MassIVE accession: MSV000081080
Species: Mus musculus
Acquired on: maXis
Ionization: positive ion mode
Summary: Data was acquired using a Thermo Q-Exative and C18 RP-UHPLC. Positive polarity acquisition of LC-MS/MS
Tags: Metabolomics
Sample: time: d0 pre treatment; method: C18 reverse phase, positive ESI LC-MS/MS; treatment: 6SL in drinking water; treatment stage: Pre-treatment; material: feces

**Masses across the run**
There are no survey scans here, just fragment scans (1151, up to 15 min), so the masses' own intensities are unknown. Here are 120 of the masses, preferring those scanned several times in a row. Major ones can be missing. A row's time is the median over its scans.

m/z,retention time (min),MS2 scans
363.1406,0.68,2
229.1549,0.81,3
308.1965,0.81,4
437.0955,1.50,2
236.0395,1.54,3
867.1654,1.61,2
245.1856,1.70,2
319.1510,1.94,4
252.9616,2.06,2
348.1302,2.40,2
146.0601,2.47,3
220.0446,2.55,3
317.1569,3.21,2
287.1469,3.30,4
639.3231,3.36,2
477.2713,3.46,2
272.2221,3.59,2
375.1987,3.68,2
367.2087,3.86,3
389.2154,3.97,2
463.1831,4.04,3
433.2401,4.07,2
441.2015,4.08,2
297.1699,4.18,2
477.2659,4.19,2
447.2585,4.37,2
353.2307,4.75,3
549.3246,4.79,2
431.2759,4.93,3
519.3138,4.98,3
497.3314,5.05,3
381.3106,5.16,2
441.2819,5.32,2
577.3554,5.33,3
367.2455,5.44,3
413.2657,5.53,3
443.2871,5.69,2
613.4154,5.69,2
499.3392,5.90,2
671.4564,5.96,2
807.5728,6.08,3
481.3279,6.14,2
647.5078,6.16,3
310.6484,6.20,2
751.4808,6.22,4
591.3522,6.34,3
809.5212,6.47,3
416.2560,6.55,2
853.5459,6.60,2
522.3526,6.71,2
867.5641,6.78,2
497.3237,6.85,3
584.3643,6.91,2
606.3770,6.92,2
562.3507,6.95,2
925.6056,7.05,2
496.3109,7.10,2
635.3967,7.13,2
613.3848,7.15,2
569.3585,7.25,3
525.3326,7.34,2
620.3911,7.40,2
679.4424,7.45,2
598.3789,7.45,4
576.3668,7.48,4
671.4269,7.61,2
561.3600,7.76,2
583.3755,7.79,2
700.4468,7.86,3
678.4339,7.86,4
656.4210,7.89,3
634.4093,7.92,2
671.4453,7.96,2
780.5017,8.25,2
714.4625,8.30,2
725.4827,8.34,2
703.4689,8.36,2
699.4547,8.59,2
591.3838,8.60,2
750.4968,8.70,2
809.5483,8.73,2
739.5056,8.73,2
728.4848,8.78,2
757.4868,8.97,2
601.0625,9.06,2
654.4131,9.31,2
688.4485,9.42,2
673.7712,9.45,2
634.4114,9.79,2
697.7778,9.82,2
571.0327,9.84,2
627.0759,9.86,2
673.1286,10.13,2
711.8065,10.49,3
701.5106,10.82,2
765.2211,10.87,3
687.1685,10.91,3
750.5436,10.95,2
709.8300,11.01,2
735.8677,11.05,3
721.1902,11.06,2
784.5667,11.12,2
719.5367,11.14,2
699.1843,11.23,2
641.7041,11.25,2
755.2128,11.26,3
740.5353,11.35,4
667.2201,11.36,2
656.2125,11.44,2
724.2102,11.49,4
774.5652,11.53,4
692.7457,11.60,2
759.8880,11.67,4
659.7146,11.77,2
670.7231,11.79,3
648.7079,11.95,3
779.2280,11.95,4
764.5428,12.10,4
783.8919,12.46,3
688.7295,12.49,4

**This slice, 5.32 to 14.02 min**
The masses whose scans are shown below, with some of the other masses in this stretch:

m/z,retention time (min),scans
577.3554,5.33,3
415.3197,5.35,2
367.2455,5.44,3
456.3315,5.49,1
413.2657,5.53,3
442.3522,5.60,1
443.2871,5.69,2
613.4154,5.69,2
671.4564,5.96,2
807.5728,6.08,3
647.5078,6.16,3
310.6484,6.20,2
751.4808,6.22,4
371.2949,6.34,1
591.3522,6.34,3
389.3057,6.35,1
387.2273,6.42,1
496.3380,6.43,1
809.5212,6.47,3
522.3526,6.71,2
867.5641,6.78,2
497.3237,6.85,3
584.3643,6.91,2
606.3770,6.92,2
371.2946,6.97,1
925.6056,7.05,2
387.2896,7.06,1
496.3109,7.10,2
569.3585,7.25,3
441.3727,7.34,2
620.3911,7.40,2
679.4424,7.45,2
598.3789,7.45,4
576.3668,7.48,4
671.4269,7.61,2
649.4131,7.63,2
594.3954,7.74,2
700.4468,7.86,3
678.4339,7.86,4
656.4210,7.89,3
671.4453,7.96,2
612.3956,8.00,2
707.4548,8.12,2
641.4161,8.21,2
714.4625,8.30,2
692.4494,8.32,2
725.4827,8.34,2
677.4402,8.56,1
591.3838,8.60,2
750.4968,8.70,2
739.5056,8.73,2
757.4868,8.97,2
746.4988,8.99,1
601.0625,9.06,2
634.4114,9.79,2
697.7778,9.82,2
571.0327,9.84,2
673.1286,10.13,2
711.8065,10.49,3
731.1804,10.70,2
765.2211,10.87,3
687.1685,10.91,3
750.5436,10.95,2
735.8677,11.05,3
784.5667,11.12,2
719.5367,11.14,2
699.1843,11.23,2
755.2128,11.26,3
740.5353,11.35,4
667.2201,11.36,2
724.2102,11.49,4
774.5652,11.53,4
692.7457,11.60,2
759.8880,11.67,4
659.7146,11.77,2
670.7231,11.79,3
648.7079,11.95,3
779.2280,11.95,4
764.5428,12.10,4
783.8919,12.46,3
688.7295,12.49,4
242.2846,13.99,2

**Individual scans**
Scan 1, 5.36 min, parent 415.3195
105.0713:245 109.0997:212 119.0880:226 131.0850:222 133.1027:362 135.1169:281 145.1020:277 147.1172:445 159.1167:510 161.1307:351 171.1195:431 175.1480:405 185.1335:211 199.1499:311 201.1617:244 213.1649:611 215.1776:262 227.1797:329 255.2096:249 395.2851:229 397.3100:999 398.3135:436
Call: Ion formula C27H43O3+; adduct and structure open. (p = 1.00). Likely class: Steroids and steroid derivatives.
Fragment ions: 109.0997 C8H13+; 131.0850 C10H11+; 135.1169 C10H15+; 145.1020 C11H13+; 147.1172 C11H15+; 159.1167 C12H15+; 175.1480 C13H19+; 185.1335 C14H17+; 213.1649 C16H21+; 215.1776 C16H23+; 227.1797 C17H23+; 255.2096 C19H27+; 397.3100 C27H41O2+

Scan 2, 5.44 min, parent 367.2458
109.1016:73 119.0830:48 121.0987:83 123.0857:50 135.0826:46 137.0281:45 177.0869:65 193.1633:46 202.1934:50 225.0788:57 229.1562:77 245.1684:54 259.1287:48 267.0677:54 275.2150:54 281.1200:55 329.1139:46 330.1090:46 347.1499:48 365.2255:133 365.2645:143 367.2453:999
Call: Tentative composition C19H36NaO5+.

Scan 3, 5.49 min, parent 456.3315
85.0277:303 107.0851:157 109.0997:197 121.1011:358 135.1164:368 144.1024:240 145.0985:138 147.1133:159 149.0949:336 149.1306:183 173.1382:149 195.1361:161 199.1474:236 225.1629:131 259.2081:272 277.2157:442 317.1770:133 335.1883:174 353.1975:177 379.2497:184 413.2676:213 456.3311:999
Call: acylcarnitine; CAR 18:2;O2; C25H45NO6; [M+H]+. The places of the oxygens and of any double bond are not determined.
Fragment ions: 85.0277 C4H5O2+; 107.0851 C8H11+; 109.0997 C8H13+; 121.1011 C9H13+; 135.1164 C10H15+; 144.1024 C7H14NO2+; 149.0949 C10H13O+; 195.1361 C12H19O2+; 199.1474 C15H19+; 225.1629 C17H21+; 277.2157 C18H29O2+; 379.2497 C22H35O5+; 456.3311 precursor

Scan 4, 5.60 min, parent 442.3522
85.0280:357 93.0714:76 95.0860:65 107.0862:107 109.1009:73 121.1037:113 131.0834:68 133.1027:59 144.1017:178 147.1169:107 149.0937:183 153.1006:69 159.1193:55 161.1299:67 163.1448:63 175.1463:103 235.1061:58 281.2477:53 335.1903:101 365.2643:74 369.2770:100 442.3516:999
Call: Lipid: CAR 18:1;O (C25H47NO5, [M+H]+). Only the carbons, unsaturation and extra oxygens of the chain are known.
Fragment ions: 85.0280 C4H5O2+; 95.0860 C7H11+; 107.0862 C8H11+; 109.1009 C8H13+; 144.1017 C7H14NO2+; 147.1169 C11H15+; 281.2477 C18H33O2+; 442.3516 precursor

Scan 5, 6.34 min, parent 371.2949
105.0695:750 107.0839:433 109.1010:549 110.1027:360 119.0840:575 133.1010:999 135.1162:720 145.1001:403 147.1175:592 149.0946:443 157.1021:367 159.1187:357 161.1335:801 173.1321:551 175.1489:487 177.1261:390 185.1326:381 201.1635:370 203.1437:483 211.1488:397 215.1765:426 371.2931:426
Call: Ion formula C25H39O2+; adduct and structure open. (p = 0.99).
Fragment ions: 105.0695 C8H9+; 109.1010 C8H13+; 133.1010 C10H13+; 135.1162 C10H15+; 145.1001 C11H13+; 147.1175 C11H15+; 149.0946 C10H13O+; 157.1021 C12H13+; 161.1335 C12H17+; 173.1321 C13H17+; 175.1489 C13H19+; 177.1261 C12H17O+; 185.1326 C14H17+; 201.1635 C15H21+; 203.1437 C14H19O+; 211.1488 C16H19+; 371.2931 precursor

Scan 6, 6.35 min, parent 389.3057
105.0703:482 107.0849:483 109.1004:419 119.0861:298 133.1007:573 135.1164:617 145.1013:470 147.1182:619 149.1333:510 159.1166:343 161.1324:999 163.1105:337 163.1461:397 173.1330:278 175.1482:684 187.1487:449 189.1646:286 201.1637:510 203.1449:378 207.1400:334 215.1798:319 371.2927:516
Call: [M+H-H2O]+ of C25H42O4; probably Methyl Deoxycholate, COC(=O)CCC(C)C1CCC2C3CCC4CC(O)CCC4(C)C3CC(O)C12C or a near isomer. (p = 0.70). Likely class: Steroids and steroid derivatives.
Fragment ions: 105.0703 C8H9+; 107.0849 C8H11+; 109.1004 C8H13+; 119.0861 C9H11+; 133.1007 C10H13+; 135.1164 C10H15+; 145.1013 C11H13+; 149.1333 C11H17+; 159.1166 C12H15+; 161.1324 C12H17+; 163.1105 C11H15O+; 173.1330 C13H17+; 175.1482 C13H19+; 187.1487 C14H19+; 189.1646 C14H21+; 201.1637 C15H21+; 215.1798 C16H23+; 371.2927 C25H39O2+
Candidates for C25H42O4 [M+H-H2O]+, with the chance of each: 0.05 COC(=O)CCC(C)C1CCC2C3C(O)CC4CC(O)CCC4(C)C3CCC12C; 0.05 Methyl Deoxycholate, COC(=O)CCC(C)C1CCC2C3CCC4CC(O)CCC4(C)C3CC(O)C12C; 0.04 COC(=O)CCC(C)C1CCC2C3CCC4CC(O)CCC4(C)C3C(O)CC12C; 0.86 something else

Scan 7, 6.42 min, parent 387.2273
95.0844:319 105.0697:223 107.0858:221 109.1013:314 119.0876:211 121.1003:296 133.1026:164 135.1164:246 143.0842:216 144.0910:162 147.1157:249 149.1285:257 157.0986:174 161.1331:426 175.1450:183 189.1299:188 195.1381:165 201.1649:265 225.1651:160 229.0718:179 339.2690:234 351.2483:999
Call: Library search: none. No confident formula. Mass differences fit HCl to 351.2483. By mass alone: 161.1331 C12H17+, 135.1164 C10H15+, 109.1013 C8H13+, 107.0858 C8H11+, 105.0697 C8H9+.

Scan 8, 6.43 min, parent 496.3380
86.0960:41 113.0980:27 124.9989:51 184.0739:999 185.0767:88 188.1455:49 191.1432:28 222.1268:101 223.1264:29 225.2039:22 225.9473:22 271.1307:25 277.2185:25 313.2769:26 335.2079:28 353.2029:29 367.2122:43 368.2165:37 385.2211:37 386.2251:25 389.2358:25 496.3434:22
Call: Ion formula C24H51NO7P+; adduct and structure open. (p = 1.00).
Fragment ions: 86.0960 C5H12N+; 124.9989 C2H6O4P+; 496.3434 precursor

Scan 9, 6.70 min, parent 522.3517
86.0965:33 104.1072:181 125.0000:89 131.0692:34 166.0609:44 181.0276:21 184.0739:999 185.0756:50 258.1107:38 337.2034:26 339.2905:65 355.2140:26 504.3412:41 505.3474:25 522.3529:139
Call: LPC 18:1, C26H52NO7P, [M+H]+ (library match). Class: lysophosphatidylcholine.
Fragment ions: 86.0965 C5H12N+; 104.1072 C5H14NO+; 125.0000 C2H6O4P+; 184.0739 C5H15NO4P+; 339.2905 C21H39O3+; 504.3412 C26H51NO6P+; 522.3529 precursor

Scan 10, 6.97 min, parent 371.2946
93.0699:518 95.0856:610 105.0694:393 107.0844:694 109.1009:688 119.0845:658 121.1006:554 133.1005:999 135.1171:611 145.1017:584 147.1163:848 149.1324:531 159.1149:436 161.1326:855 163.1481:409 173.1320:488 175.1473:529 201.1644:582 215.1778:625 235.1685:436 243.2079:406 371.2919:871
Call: Ion formula C25H39O2+; adduct and structure open. (p = 1.00). Likely class: Steroids and steroid derivatives.
Fragment ions: 93.0699 C7H9+; 95.0856 C7H11+; 105.0694 C8H9+; 107.0844 C8H11+; 109.1009 C8H13+; 119.0845 C9H11+; 121.1006 C9H13+; 133.1005 C10H13+; 135.1171 C10H15+; 145.1017 C11H13+; 147.1163 C11H15+; 149.1324 C11H17+; 161.1326 C12H17+; 163.1481 C12H19+; 173.1320 C13H17+; 175.1473 C13H19+; 201.1644 C15H21+; 215.1778 C16H23+; 235.1685 C15H23O2+; 371.2919 precursor

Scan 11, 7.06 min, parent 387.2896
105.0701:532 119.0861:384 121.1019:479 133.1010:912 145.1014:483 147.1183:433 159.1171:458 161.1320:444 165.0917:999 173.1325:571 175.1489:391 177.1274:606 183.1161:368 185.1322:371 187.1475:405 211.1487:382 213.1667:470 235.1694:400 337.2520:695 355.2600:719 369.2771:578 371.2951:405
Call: Ion formula C25H39O3+; adduct and structure open. (p = 0.97). Likely class: Steroids and steroid derivatives. This scan alone may not settle the call.
Fragment ions: 105.0701 C8H9+; 119.0861 C9H11+; 121.1019 C9H13+; 133.1010 C10H13+; 145.1014 C11H13+; 159.1171 C12H15+; 161.1320 C12H17+; 165.0917 C10H13O2+; 173.1325 C13H17+; 175.1489 C13H19+; 177.1274 C12H17O+; 183.1161 C14H15+; 185.1322 C14H17+; 187.1475 C14H19+; 211.1487 C16H19+; 235.1694 C15H23O2+; 337.2520 C24H33O+; 355.2600 C24H35O2+; 369.2771 C25H37O2+

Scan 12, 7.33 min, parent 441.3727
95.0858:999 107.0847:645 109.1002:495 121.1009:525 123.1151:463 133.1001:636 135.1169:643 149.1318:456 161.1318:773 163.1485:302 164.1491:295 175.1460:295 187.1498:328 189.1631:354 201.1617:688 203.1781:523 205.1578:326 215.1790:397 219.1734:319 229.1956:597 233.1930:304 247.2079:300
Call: Ion formula C30H49O2+; adduct and structure open. (p = 1.00).
Fragment ions: 95.0858 C7H11+; 107.0847 C8H11+; 109.1002 C8H13+; 121.1009 C9H13+; 133.1001 C10H13+; 135.1169 C10H15+; 149.1318 C11H17+; 161.1318 C12H17+; 163.1485 C12H19+; 189.1631 C14H21+; 203.1781 C15H23+; 205.1578 C14H21O+; 215.1790 C16H23+; 219.1734 C15H23O+; 229.1956 C17H25+

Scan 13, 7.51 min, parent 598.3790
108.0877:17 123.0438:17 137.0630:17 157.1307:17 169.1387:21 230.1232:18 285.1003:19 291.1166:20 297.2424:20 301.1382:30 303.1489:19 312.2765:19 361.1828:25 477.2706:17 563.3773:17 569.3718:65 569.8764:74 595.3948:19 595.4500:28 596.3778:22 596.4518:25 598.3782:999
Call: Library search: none. No confident formula.

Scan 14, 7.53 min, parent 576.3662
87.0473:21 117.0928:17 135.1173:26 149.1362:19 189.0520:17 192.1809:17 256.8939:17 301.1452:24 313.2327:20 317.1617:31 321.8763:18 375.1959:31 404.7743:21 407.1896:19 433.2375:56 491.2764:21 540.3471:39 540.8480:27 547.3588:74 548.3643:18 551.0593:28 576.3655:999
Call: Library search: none. No confident formula. Mass differences fit 2 H2O to 540.3471. By mass alone: 135.1173 C10H15+.

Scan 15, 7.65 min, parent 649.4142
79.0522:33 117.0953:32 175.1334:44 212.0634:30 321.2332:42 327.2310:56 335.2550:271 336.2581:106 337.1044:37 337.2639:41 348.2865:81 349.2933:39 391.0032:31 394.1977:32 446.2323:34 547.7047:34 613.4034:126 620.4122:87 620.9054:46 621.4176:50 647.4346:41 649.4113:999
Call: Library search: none. No confident formula. Mass differences fit CO to 621.4176.

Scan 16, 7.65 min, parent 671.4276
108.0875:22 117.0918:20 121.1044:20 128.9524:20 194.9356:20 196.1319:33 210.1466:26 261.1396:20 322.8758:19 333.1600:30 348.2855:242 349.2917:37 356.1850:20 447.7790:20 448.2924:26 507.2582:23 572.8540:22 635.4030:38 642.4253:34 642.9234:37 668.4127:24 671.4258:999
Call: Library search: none. No confident formula. Mass differences fit 2 H2O to 635.4030. By mass alone: 117.0918 C6H13O2+.

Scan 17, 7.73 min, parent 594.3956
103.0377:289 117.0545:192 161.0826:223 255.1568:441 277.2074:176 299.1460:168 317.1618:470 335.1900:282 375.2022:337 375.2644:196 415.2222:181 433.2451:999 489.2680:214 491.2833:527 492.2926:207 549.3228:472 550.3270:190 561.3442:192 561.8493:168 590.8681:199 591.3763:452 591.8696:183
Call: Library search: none. No confident formula. By mass alone: 117.0545 C5H9O3+, 103.0377 C4H7O3+.

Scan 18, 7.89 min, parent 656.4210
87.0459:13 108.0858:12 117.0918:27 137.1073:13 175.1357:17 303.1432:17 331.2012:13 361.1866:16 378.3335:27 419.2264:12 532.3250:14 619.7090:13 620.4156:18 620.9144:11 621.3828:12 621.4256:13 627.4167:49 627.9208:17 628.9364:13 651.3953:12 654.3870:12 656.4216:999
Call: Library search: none. No confident formula. Mass differences fit H2O + NH3 to 621.3828. By mass alone: 137.1073 C8H13N2+, 117.0918 C6H13O2+.

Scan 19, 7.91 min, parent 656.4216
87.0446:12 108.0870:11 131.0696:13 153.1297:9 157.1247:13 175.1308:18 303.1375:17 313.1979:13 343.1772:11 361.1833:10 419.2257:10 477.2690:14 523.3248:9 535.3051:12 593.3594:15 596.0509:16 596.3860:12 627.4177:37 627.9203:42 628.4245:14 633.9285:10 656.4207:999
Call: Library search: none. No confident formula. Mass differences fit CO to 628.4245. By mass alone: 87.0446 C4H7O2+.

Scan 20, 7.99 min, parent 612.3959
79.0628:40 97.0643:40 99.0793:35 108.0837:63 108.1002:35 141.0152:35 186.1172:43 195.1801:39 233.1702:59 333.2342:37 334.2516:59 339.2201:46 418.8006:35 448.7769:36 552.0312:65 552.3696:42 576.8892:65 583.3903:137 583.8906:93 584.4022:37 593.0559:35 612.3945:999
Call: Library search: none. No confident formula. Mass differences fit CO to 584.4022.

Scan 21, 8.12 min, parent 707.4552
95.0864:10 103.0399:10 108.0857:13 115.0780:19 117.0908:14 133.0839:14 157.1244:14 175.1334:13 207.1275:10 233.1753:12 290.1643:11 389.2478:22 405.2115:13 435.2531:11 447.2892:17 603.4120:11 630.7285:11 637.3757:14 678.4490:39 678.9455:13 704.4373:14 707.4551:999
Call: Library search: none. No confident formula. By mass alone: 95.0864 C7H11+.

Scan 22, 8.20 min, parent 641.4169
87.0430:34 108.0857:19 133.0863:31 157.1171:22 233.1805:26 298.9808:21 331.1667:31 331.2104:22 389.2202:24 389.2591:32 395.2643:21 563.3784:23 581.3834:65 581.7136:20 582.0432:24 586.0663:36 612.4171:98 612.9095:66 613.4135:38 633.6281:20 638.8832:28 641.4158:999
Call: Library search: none. No confident formula. By mass alone: 87.0430 C4H7O2+.

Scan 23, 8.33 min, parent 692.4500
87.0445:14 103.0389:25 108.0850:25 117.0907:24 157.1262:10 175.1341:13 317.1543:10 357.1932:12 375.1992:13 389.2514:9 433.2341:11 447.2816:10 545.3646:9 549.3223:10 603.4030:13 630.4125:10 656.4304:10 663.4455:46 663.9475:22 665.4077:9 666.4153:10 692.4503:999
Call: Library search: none. No confident formula. Mass differences fit 2 H2O to 656.4304. By mass alone: 103.0389 C4H7O3+, 87.0445 C4H7O2+.

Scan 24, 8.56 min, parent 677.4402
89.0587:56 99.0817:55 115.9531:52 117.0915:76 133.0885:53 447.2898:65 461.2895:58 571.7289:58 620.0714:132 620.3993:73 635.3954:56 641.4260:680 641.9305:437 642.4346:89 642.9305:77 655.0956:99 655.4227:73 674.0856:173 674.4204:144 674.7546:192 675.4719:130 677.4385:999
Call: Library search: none. No confident formula. By mass alone: 89.0587 C4H9O2+.

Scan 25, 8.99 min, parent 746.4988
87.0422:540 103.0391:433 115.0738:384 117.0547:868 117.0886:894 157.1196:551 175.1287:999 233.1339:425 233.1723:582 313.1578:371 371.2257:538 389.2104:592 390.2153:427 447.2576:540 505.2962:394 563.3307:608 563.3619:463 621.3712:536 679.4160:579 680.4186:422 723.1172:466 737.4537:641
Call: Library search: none. No confident formula. By mass alone: 117.0547 C5H9O3+, 103.0391 C4H7O3+.

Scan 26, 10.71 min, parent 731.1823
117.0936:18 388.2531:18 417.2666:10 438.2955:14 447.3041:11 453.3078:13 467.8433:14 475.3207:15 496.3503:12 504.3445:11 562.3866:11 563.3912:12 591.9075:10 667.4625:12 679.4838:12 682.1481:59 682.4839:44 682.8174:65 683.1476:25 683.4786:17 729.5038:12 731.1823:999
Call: Tentative composition C32H36NaO18+. This scan alone may not settle the call.

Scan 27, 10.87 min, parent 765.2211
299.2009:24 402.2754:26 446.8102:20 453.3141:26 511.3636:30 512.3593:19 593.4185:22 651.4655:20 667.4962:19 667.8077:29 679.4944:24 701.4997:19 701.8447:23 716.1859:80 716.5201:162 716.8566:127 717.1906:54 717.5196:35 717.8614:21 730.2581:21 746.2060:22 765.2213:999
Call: Tentative composition C33H42NaO19+.

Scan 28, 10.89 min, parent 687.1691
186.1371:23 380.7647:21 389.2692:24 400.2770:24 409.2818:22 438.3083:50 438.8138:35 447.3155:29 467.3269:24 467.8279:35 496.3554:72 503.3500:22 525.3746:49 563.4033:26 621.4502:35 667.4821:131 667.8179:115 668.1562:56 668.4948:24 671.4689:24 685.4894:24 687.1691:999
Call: Tentative composition C34H32NaO14+.

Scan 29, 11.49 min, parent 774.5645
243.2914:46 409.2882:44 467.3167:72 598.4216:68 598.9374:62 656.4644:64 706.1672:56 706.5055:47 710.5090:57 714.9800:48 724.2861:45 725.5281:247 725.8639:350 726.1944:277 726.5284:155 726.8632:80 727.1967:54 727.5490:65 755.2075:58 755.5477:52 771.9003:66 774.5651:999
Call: Tentative composition C42H81NO9P+.

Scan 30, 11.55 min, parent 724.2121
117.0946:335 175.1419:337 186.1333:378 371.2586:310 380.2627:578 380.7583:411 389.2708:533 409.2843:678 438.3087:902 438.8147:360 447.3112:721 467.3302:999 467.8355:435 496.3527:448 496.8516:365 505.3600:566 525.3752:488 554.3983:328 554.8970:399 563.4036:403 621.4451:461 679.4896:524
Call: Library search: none. No confident formula.

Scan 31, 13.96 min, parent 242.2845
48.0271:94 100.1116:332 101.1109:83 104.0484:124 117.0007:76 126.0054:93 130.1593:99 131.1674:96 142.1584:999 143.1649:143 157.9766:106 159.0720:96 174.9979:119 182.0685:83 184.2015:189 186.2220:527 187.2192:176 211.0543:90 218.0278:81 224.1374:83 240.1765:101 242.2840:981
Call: Ion formula C16H36N+; adduct and structure open. (p = 0.98). Likely class: Organonitrogen compounds. This scan alone may not settle the call.
Fragment ions: 100.1116 C6H14N+; 130.1593 C8H20N+; 142.1584 C9H20N+; 186.2220 C12H28N+; 242.2840 precursor

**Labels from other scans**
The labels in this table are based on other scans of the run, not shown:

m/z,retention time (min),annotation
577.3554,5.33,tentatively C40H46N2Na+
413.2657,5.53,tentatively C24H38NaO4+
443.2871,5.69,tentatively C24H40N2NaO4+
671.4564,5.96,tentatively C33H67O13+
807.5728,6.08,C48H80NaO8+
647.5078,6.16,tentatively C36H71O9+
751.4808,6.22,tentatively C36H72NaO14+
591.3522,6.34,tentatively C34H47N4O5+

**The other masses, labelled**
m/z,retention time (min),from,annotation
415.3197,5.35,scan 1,C27H43O3+
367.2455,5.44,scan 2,tentatively C19H36NaO5+
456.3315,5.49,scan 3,"CAR 18:2;O2, C25H45NO6 [M+H]+"
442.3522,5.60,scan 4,"CAR 18:1;O, C25H47NO5 [M+H]+"
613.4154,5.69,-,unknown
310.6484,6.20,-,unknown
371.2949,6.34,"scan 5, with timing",probably [M+H-2H2O]+ of the molecule that gives 389.3057 (likely Methyl Deoxycholate or an isomer)
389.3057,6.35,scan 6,"likely Methyl Deoxycholate or an isomer, C25H42O4 [M+H-H2O]+"
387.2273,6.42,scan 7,unknown
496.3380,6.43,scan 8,C24H51NO7P+
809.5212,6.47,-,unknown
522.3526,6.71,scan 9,"putatively LPC 18:1, C26H52NO7P [M+H]+"
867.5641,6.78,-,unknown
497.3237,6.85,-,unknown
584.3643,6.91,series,"likely an ethoxylated polymer, one of a series with steps of C2H4O"
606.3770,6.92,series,"likely an ethoxylated polymer, one of a series with steps of C2H4O"
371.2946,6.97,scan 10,C25H39O2+
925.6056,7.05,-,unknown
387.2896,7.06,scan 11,probably C25H39O3+
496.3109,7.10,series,"likely an ethoxylated polymer, one of a series with steps of C2H4O"
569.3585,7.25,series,"likely an ethoxylated polymer, one of a series with steps of C2H4O"
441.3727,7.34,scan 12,C30H49O2+
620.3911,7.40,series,"likely an ethoxylated polymer, one of a series with steps of C2H4O"
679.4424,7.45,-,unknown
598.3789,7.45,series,"likely an ethoxylated polymer, one of a series with steps of C2H4O"
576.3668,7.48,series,"likely an ethoxylated polymer, one of a series with steps of C2H4O"
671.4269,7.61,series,"likely an ethoxylated polymer, one of a series with steps of C2H4O"
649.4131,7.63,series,"likely an ethoxylated polymer, one of a series with steps of C2H4O"
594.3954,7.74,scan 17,unknown
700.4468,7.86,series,"likely an ethoxylated polymer, one of a series with steps of C2H4O"
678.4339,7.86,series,"likely an ethoxylated polymer, one of a series with steps of C2H4O"
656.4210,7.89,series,"likely an ethoxylated polymer, one of a series with steps of C2H4O"
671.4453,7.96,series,"likely an ethoxylated polymer, one of a series with steps of C2H4O"
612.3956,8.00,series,"likely an ethoxylated polymer, one of a series with steps of C2H4O"
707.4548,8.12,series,"likely an ethoxylated polymer, one of a series with steps of C2H4O"
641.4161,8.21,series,"likely an ethoxylated polymer, one of a series with steps of C2H4O"
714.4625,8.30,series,"likely an ethoxylated polymer, one of a series with steps of C2H4O"
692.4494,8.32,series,"likely an ethoxylated polymer, one of a series with steps of C2H4O"
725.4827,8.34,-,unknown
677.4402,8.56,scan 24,unknown
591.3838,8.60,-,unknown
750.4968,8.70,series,"likely an ethoxylated polymer, one of a series with steps of C2H4O"
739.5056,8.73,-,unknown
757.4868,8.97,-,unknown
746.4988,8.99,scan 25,unknown
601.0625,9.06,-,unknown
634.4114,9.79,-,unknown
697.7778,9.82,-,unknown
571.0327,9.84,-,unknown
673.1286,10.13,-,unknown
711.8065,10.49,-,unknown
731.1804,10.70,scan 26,tentatively C32H36NaO18+
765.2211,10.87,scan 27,"tentatively C33H42NaO19+, in a PEG-type series, so probably a contaminant"
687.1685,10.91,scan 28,tentatively C34H32NaO14+
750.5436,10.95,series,"likely an ethoxylated polymer, one of a series with steps of C2H4O"
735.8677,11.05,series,"likely an ethoxylated polymer, one of a series with steps of C2H4O"
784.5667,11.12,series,"likely an ethoxylated polymer, one of a series with steps of C2H4O"
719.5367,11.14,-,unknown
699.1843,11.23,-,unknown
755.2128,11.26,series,"likely an ethoxylated polymer, one of a series with steps of C2H4O"
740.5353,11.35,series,"likely an ethoxylated polymer, one of a series with steps of C2H4O"
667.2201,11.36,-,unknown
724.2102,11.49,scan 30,unknown
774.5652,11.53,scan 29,"tentatively C42H81NO9P+, in a PEG-type series, so probably a contaminant"
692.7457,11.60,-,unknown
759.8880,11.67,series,"likely an ethoxylated polymer, one of a series with steps of C2H4O"
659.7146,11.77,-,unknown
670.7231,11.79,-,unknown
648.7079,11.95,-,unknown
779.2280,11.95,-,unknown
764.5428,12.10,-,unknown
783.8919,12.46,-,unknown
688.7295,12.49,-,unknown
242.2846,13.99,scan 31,probably C16H36N+

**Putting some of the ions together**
- At 6.35 min, 2 masses probably come from one molecule, likely Methyl Deoxycholate or an isomer (C25H42O4): 389.3057 [M+H-H2O]+ and 371.2949 [M+H-2H2O]+.